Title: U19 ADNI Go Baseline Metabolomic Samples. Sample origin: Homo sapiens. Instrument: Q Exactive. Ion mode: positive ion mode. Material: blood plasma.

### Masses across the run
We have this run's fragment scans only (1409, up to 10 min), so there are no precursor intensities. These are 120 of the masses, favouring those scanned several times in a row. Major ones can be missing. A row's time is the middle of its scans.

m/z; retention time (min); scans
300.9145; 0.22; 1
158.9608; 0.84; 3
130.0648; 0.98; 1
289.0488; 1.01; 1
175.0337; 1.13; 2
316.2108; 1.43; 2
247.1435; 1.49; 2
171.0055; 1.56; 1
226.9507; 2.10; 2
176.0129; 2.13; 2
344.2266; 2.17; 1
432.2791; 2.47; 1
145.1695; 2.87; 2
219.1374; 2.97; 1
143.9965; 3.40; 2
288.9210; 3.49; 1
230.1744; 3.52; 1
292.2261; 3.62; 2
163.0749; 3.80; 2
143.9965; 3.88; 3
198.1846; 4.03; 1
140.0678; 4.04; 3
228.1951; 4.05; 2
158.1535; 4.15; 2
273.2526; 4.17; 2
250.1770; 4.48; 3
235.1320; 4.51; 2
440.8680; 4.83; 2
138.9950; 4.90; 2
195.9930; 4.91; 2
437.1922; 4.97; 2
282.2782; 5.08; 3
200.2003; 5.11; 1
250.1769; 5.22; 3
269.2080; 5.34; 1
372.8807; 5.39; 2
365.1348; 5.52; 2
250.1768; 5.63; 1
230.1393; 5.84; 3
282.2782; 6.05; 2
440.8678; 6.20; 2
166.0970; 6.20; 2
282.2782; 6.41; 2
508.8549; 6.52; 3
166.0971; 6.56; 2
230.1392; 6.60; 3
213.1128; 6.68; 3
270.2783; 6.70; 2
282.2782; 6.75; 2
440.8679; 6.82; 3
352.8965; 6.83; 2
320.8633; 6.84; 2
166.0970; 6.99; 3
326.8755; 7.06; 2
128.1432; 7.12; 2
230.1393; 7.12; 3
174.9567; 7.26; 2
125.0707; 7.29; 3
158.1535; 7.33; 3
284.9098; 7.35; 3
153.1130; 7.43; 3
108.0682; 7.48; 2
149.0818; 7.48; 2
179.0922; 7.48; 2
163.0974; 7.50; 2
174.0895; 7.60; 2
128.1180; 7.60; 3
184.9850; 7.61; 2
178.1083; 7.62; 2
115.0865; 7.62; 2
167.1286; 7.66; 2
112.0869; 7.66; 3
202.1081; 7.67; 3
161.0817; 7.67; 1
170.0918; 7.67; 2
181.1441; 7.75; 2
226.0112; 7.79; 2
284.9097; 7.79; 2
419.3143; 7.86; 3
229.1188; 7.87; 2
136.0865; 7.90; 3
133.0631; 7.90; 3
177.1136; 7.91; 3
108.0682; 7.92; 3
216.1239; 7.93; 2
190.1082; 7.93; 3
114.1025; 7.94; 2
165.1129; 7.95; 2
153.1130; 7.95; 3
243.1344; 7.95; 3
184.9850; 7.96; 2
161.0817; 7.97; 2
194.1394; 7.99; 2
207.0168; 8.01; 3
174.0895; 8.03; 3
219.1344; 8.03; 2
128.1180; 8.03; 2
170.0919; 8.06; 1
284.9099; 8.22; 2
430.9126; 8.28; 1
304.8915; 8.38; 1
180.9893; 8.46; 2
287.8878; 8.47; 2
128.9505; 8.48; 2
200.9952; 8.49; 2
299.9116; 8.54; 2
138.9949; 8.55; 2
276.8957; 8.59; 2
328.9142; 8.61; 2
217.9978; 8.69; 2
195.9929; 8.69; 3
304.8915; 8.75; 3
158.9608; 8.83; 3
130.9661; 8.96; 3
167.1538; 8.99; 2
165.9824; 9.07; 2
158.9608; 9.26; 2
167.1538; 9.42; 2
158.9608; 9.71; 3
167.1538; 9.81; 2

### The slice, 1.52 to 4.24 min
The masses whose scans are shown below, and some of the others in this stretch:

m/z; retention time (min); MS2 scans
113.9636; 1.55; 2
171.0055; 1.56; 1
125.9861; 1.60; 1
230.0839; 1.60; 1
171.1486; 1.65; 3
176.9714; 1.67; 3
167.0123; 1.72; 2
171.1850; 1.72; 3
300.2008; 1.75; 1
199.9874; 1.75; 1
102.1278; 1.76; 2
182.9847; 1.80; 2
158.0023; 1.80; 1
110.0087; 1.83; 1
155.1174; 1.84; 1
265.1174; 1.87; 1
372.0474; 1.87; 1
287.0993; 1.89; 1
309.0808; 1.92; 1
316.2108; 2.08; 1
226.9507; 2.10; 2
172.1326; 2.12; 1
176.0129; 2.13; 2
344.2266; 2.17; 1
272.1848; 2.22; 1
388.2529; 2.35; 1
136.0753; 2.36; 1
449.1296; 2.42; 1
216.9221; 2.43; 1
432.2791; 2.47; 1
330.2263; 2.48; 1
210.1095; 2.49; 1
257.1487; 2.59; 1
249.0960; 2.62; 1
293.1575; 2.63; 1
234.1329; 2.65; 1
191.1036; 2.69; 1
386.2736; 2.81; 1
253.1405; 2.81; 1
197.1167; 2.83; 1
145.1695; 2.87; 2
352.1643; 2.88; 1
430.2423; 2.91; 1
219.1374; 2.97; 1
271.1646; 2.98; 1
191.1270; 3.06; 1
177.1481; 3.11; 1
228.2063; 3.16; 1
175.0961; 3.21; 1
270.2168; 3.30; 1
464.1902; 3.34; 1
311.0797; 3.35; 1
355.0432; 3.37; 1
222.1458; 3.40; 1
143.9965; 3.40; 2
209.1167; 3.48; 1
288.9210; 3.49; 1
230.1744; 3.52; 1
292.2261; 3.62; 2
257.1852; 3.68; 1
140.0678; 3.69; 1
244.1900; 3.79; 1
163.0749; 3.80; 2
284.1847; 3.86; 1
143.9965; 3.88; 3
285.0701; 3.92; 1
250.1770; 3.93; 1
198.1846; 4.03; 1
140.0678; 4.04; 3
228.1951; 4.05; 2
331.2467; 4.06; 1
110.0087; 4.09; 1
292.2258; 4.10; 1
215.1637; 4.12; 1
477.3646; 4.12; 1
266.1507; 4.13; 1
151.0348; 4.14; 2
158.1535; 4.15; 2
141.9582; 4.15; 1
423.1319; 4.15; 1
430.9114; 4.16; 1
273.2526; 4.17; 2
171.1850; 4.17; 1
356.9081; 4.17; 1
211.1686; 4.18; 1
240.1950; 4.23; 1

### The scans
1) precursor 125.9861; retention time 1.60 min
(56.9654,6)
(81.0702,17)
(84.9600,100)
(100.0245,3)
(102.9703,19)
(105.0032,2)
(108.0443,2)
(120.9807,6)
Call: Probably not a sample metabolite as such: calcium adduct ion, CaC3H4NO2+.

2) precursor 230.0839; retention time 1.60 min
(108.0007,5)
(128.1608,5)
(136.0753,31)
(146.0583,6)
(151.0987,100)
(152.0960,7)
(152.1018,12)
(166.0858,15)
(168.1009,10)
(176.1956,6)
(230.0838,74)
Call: Tentatively 4-methoxy-3,5-dimethyl-2-(methylsulfonylmethyl)pyridine, COc1c(C)cnc(CS(C)(=O)=O)c1C (C10H15NO3S, [M+H]+).
Peak formulas, by exact mass:
- 230.0838 = precursor
- 168.1009 = C9H14NO2+ (loss of CH2OS)
- 166.0858 = C9H12NO2+ (loss of CH4OS)
- 151.0987 = C9H13NO+•
- 136.0753 = C8H10NO+ (loss of C2H6O2S)
Candidates for C10H15NO3S [M+H]+, with the chance of each:
- 4-methoxy-3,5-dimethyl-2-(methylsulfonylmethyl)pyridine, COc1c(C)cnc(CS(C)(=O)=O)c1C (0.66)
- other (0.34)

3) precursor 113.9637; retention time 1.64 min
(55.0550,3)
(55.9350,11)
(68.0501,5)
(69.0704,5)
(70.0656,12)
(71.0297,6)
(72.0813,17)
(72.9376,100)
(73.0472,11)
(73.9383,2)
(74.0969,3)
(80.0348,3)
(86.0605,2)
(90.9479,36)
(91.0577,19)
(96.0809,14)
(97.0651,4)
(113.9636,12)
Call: Probably not a sample metabolite as such: iron adduct ion, FeC2H4NO+.

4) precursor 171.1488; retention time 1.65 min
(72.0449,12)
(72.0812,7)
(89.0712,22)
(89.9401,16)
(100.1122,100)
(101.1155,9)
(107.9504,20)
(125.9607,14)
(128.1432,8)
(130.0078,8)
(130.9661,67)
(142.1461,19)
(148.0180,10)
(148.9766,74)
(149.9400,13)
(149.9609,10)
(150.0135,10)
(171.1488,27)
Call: C9H19N2O+; most likely C9H18N2O as [M+H]+. No structure assigned. Some main peaks are unassigned, so the spectrum may be mixed.

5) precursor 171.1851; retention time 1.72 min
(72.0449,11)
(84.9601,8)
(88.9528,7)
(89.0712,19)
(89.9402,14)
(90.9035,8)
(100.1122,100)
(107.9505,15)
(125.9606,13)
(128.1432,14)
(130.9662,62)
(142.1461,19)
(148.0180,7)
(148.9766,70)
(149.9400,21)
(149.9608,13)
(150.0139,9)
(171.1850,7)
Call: C10H23N2+; most likely C10H22N2 as [M+H]+. No structure assigned. Some main peaks are unassigned, so the spectrum may be mixed.

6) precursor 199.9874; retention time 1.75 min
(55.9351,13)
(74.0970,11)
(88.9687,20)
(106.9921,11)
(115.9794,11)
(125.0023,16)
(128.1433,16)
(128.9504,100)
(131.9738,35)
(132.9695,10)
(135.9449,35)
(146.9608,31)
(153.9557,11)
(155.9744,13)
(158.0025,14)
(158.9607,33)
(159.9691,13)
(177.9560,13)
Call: Reads as inorganic or metal-containing ion.

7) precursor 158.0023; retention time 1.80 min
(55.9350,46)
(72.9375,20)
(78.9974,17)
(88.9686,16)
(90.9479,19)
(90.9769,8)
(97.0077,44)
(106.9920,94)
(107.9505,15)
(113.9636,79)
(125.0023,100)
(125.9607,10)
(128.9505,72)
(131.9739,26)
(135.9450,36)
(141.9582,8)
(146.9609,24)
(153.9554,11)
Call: Reads as inorganic or metal-containing ion. A better scan would help confirm this.

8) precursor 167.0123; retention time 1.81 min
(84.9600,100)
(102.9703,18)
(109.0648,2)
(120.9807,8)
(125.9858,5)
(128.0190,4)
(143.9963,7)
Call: Reads as inorganic or metal-containing ion.

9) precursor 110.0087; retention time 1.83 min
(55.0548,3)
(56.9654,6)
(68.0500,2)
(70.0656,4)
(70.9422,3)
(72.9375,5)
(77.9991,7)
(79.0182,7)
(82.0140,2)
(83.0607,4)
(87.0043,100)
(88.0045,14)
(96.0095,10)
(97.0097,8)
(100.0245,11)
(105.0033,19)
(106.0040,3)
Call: Probably not a sample metabolite as such: magnesium adduct ion, MgC3H4NO2+.

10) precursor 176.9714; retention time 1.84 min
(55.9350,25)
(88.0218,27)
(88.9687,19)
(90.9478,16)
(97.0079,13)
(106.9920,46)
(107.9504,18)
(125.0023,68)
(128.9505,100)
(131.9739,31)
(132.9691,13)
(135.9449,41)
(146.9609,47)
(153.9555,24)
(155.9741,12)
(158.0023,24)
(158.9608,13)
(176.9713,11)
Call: Reads as inorganic or metal-containing ion.

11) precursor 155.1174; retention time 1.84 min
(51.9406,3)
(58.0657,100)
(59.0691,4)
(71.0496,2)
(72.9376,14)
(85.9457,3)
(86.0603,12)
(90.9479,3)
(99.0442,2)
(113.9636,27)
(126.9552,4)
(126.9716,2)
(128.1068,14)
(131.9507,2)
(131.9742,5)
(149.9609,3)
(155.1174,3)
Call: C8H15N2O+; most likely C8H14N2O as [M+H]+. No structure assigned.
Peak formulas, by exact mass:
- 155.1174 = precursor
- 128.1068 = C7H14NO+ (loss of HCN)
- 86.0603 = C4H8NO+ (loss of C4H7N)
- 58.0657 = C3H8N+ (loss of C5H7NO)
Candidates for C8H14N2O [M+H]+, with the chance of each:
- N-(2-cyanopropan-2-yl)-2-methylpropanamide, CC(C)C(=O)NC(C)(C)C#N (0.09)
- N-(1-cyanopropyl)butanamide, CCCC(=O)NC(C#N)CC (0.07)
- N-(1-cyanopropyl)-2-methylpropanamide, CCC(C#N)NC(=O)C(C)C (0.06)
- other (0.78)

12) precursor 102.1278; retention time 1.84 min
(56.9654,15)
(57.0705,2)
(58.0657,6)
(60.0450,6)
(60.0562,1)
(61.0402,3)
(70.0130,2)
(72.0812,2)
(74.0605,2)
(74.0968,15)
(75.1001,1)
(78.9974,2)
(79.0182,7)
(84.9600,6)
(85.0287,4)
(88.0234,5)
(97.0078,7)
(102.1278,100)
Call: Tentatively Triethylamine, CCN(CC)CC (C6H15N, [M+H]+).

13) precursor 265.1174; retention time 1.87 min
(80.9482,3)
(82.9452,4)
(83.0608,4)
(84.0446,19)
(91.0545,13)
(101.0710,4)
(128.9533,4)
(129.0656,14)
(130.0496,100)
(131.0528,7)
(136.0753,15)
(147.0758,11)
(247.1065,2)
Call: C13H16N2O4, seen as [M+H]+. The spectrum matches Phenylacetylglutamine, c1cccc(CC(=O)NC(CCC(N)=O)C(=O)O)c1 (MSI level 2). No standard was run, so an isomer is possible.
Peak formulas, by exact mass:
- 247.1065 = C13H15N2O3+ (loss of H2O)
- 147.0758 = C5H11N2O3+ (piece *NC(CCC(N)=O)C(=O)O)
- 136.0753 = C8H10NO+ (piece *NC(=O)Cc1ccccc1)
- 130.0496 = C5H8NO3+ (piece *C(CCC(N)=O)C(=O)O)
- 129.0656 = C5H9N2O2+
- 101.0710 = C4H9N2O+
- 91.0545 = C7H7+ benzyl/tropylium
- 84.0446 = C4H6NO+
- 83.0608 = C4H7N2+

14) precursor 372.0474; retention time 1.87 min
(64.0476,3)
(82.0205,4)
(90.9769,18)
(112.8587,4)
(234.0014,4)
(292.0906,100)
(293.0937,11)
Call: C12H11N7NaO4S+; most likely C12H11N7O4S as [M+Na]+. No structure assigned.
Peak formulas, by exact mass:
- 292.0906 = C12H11N7NaO+ (loss of SO3)
Candidates for C12H11N7O4S [M+Na]+, with the chance of each:
- Hydroxytriamterene sulfate, Nc1nc(N)c2nc(-c3ccc(OS(=O)(=O)O)cc3)c(N)nc2n1 (0.39)
- other (0.61)

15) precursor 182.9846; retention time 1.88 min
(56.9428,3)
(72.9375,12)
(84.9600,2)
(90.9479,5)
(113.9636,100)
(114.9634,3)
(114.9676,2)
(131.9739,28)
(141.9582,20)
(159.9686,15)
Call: Reads as inorganic or metal-containing ion.

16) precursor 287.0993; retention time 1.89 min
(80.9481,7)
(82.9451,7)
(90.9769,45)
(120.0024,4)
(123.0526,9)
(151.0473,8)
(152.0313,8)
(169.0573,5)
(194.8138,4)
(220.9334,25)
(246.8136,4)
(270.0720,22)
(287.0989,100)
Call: Appears at about the same time as scan 13, and together they fit one molecule, C13H16N2O4, as [M+H]+ there and [M+Na]+ here. C13H16N2O4, seen as [M+Na]+; assigned to Phenylacetylglutamine, NC(=O)CCC(NC(=O)Cc1ccccc1)C(=O)O.

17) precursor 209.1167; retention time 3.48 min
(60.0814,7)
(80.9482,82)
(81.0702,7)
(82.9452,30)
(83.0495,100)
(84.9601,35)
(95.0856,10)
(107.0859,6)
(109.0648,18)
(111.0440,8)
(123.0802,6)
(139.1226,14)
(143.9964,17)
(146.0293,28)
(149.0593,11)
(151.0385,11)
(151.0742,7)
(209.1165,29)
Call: Best ion formula, uncertain: C12H17O3+. Some main peaks are unassigned, so the spectrum may be mixed.

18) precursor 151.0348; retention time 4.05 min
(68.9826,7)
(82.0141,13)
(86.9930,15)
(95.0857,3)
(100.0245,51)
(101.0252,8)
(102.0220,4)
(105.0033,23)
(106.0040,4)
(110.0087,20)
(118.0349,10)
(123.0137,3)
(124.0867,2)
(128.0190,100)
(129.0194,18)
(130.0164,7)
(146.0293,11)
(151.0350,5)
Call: Probably not a sample metabolite as such: magnesium adduct ion, MgC5H7N2O2+.

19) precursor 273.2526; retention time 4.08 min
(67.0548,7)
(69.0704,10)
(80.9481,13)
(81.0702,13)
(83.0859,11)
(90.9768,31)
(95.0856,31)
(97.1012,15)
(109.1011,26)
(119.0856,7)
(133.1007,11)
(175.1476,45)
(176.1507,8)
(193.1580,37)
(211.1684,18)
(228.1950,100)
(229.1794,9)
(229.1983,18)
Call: Best ion formula, uncertain: C15H33N2O2+. This spectrum alone may not be enough to confirm it.
Peak formulas, by exact mass:
- 228.1950 = C13H26NO2+ (loss of C2H7N)
- 133.1007 = C10H13+
- 119.0856 = C9H11+
- 109.1011 = C8H13+
- 97.1012 = C7H13+
- 95.0856 = C7H11+
- 83.0859 = C6H11+
- 81.0702 = C6H9+
- 69.0704 = C5H9+
- 67.0548 = C5H7+

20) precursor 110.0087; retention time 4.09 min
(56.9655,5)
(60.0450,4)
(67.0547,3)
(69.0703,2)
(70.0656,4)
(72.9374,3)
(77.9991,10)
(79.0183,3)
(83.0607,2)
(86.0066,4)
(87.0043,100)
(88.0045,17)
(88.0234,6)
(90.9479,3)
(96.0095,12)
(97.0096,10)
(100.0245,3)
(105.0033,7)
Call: Probably not a sample metabolite as such: magnesium adduct ion, MgC3H4NO2+.

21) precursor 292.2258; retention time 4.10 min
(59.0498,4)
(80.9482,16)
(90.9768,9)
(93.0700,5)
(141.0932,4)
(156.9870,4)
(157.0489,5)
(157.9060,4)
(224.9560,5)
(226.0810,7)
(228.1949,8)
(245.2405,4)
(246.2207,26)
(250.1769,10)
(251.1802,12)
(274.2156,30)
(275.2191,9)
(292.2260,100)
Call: Best ion formula, uncertain: C18H30NO2+.

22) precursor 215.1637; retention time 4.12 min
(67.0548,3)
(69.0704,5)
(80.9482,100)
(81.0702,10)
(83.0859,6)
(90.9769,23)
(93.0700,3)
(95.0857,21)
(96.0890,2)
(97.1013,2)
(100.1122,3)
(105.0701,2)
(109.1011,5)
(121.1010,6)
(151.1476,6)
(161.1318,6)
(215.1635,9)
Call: C12H23O3+; most likely C12H22O3 as [M+H]+. No structure assigned. Some main peaks are unassigned, so the spectrum may be mixed.

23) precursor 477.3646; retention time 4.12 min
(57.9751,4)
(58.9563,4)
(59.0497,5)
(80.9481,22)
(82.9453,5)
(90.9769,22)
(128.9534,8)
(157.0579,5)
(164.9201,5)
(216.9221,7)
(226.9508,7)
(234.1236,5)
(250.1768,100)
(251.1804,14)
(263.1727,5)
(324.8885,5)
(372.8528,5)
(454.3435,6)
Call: [2M+Na]+ of C13H25NO2; a weak lead is 13-aminotridec-8-enoic acid, NCCCCC=CCCCCCCC(=O)O or something close to it. Another ion of the same compound would help confirm this.
Peak formulas, by exact mass:
- 263.1727 = C13H24N2NaO2+
- 250.1768 = C13H25NNaO2+
- 157.0579 = C4H10N2NaO3+
- 59.0497 = C3H7O+

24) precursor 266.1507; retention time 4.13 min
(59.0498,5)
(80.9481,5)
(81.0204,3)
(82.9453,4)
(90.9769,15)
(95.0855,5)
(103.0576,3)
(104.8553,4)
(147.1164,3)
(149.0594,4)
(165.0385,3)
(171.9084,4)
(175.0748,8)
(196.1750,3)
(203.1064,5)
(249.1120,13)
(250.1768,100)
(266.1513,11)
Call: Elutes with scan 23, and the two masses fit one molecule, C13H25NO2, as [2M+Na]+ there and [M+K]+ here. So this ion is probably C13H25KNO2+.

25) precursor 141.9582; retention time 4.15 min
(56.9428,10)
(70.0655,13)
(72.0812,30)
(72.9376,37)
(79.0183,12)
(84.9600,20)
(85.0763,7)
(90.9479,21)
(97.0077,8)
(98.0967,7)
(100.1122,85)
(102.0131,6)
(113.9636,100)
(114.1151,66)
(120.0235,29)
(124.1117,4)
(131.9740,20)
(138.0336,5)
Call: Reads as inorganic or metal-containing ion.

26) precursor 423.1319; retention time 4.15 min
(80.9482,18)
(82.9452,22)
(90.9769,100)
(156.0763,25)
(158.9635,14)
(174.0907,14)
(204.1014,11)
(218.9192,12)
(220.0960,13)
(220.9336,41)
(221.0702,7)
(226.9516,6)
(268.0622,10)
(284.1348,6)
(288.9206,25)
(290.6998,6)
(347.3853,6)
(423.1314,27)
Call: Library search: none. No formula scored well. Small ions: 174.0907 C11H12NO+, 156.0763 C6H10N3O2+.

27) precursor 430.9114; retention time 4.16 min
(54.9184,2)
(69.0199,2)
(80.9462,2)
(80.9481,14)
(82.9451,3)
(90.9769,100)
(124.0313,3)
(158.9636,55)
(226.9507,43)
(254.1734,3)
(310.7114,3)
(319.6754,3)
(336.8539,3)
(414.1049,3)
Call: Reads as salt cluster ion.

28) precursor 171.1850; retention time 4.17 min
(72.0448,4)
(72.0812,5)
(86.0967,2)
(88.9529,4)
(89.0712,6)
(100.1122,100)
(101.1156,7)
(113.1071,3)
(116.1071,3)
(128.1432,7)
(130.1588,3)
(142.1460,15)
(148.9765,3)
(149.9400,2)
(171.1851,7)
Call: C10H23N2+; most likely C10H22N2 as [M+H]+. No structure assigned.
Peak formulas, by exact mass:
- 171.1851 = precursor
- 128.1432 = C8H18N+ (loss of C2H5N)
- 100.1122 = C6H14N+ (loss of C4H9N)
- 72.0812 = C4H10N+ (loss of C6H13N)
Candidates for C10H22N2 [M+H]+, with the chance of each:
- N,N,N',N'-tetraethylethene-1,2-diamine, CCN(C=CN(CC)CC)CC (0.17)
- other (0.83)

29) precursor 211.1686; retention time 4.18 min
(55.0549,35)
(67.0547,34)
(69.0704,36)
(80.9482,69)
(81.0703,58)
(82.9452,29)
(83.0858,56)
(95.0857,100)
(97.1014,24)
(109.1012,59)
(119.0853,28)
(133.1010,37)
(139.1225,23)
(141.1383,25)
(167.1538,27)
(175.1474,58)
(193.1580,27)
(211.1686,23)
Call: Elutes with scan 23, and together they fit one molecule, C13H25NO2, as [2M+Na]+ there and [M+H-NH3]+ here. From this scan alone: Likely the lipid FA 13:1;O (C13H24O3, [M+H-H2O]+).
Peak formulas, by exact mass:
- 211.1686 = precursor
- 193.1580 = C13H21O+ (loss of H2O)
- 175.1474 = C13H19+ (loss of 2 H2O)
- 133.1010 = C10H13+
- 109.1012 = C8H13+
- 97.1014 = C7H13+
- 95.0857 = C7H11+
- 83.0858 = C6H11+
- 81.0703 = C6H9+
- 69.0704 = C5H9+
- 67.0547 = C5H7+
- 55.0549 = C4H7+

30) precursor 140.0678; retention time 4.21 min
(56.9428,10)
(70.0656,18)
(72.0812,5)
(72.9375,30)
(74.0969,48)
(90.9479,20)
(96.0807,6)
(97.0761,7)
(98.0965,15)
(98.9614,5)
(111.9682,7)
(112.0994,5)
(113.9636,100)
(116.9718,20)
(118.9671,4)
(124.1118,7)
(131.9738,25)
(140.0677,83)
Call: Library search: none. No formula scored well.

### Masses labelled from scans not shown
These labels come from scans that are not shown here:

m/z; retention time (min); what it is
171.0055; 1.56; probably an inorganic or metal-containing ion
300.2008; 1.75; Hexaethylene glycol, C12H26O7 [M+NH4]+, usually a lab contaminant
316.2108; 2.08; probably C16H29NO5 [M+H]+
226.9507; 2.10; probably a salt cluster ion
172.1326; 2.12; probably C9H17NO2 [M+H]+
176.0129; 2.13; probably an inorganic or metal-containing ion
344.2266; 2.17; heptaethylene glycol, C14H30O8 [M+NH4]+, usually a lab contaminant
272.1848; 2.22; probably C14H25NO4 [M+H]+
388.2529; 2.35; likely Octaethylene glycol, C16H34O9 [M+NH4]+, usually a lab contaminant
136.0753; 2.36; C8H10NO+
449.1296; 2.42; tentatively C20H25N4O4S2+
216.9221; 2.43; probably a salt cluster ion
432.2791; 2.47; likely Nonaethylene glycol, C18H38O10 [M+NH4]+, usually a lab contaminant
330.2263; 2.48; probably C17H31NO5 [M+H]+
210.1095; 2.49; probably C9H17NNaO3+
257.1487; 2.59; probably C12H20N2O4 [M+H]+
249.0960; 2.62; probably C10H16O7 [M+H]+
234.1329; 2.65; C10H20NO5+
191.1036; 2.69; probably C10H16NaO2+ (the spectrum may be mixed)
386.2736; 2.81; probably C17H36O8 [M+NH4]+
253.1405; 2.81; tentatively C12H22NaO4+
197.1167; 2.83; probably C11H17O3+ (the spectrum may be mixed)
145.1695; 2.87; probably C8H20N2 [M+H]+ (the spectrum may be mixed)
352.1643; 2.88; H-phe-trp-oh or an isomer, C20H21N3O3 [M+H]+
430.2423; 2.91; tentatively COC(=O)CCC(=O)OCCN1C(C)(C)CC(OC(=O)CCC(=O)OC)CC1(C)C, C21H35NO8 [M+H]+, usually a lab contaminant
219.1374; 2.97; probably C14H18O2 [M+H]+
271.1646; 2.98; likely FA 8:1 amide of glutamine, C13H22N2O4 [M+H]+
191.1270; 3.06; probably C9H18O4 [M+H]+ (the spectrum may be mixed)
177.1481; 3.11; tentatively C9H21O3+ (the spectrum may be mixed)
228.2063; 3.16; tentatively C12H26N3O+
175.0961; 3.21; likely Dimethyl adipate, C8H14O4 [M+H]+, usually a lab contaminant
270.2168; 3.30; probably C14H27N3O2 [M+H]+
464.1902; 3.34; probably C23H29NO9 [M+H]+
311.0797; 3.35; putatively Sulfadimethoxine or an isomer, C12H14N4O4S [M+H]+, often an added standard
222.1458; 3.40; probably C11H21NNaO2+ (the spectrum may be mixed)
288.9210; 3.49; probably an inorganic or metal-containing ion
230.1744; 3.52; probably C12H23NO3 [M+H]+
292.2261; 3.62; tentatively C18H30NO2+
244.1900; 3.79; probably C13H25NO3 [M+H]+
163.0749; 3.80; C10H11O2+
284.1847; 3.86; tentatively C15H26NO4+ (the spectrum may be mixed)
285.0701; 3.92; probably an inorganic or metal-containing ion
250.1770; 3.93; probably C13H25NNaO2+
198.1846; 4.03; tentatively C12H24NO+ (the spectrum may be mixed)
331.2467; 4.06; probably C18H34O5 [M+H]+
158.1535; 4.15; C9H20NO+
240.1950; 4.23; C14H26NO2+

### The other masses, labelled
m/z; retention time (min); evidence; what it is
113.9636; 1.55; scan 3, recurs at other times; probably an iron adduct ion (perhaps background, or a peak's tail)
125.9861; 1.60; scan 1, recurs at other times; probably a calcium adduct ion (perhaps background, or a peak's tail)
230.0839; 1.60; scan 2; tentatively 4-methoxy-3,5-dimethyl-2-(methylsulfonylmethyl)pyridine, C10H15NO3S [M+H]+
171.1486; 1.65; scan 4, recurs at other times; probably C9H18N2O [M+H]+ (the spectrum may be mixed) (perhaps background, or a peak's tail)
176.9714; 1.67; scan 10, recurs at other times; probably an inorganic or metal-containing ion (perhaps background, or a peak's tail)
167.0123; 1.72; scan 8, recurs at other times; probably an inorganic or metal-containing ion (perhaps background, or a peak's tail)
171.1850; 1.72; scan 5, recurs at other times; probably C10H22N2 [M+H]+ (the spectrum may be mixed) (perhaps background, or a peak's tail)
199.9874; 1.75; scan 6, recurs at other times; probably an inorganic or metal-containing ion (perhaps background, or a peak's tail)
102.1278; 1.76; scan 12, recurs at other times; tentatively Triethylamine, C6H15N [M+H]+, usually a lab contaminant (perhaps background, or a peak's tail)
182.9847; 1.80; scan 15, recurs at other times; probably an inorganic or metal-containing ion (perhaps background, or a peak's tail)
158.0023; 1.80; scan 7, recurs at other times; probably an inorganic or metal-containing ion (perhaps background, or a peak's tail)
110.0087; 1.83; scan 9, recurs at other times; probably a magnesium adduct ion (perhaps background, or a peak's tail)
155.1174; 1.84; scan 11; probably C8H14N2O [M+H]+
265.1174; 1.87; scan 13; putatively Phenylacetylglutamine, C13H16N2O4 [M+H]+
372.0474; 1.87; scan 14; probably C12H11N7O4S [M+Na]+
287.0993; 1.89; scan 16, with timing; probably [M+Na]+ of the molecule that gives 265.1174 (putatively Phenylacetylglutamine)
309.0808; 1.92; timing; probably [M+2Na-H]+ of the molecule that gives 265.1174 (putatively Phenylacetylglutamine)
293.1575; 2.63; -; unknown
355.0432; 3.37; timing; probably [M+2Na-H]+ of the molecule that gives 311.0797 (putatively Sulfadimethoxine or an isomer), often an added standard
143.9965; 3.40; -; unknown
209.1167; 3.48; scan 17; tentatively C12H17O3+ (the spectrum may be mixed)
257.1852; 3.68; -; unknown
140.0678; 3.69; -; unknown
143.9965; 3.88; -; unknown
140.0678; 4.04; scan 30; unknown
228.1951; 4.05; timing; probably [M+H]+ of the molecule that gives 477.3646 (tentatively 13-aminotridec-8-enoic acid or an isomer)
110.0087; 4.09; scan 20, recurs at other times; probably a magnesium adduct ion (perhaps background, or a peak's tail)
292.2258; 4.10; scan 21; tentatively C18H30NO2+
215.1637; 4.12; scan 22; probably C12H22O3 [M+H]+ (the spectrum may be mixed)
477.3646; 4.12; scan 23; tentatively 13-aminotridec-8-enoic acid or an isomer, C13H25NO2 [2M+Na]+
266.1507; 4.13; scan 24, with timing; probably [M+K]+ of the molecule that gives 477.3646 (tentatively 13-aminotridec-8-enoic acid or an isomer)
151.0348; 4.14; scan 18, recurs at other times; probably a magnesium adduct ion (perhaps background, or a peak's tail)
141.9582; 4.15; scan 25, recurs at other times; probably an inorganic or metal-containing ion (perhaps background, or a peak's tail)
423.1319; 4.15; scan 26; unknown
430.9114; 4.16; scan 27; probably a salt cluster ion
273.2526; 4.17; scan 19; tentatively C15H33N2O2+
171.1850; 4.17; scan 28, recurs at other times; probably C10H22N2 [M+H]+ (perhaps background, or a peak's tail)
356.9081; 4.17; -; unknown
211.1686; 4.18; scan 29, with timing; likely FA 13:1;O, C13H24O3 [M+H-H2O]+, though it may just be [M+H-NH3]+ of the molecule that gives 477.3646 (tentatively 13-aminotridec-8-enoic acid or an isomer)

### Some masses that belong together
- At 1.87 min, 3 masses probably come from one molecule, putatively Phenylacetylglutamine (C13H16N2O4): 265.1174 [M+H]+, 287.0993 [M+Na]+ and 309.0808 [M+2Na-H]+.
- At 3.35 min, 2 masses probably come from one molecule, putatively Sulfadimethoxine or an isomer (C12H14N4O4S), often an added standard: 311.0797 [M+H]+ and 355.0432 [M+2Na-H]+.
- At 4.12 min, 3 masses probably come from one molecule, tentatively 13-aminotridec-8-enoic acid or an isomer (C13H25NO2): 477.3646 [2M+Na]+, 228.1951 [M+H]+ and 266.1507 [M+K]+.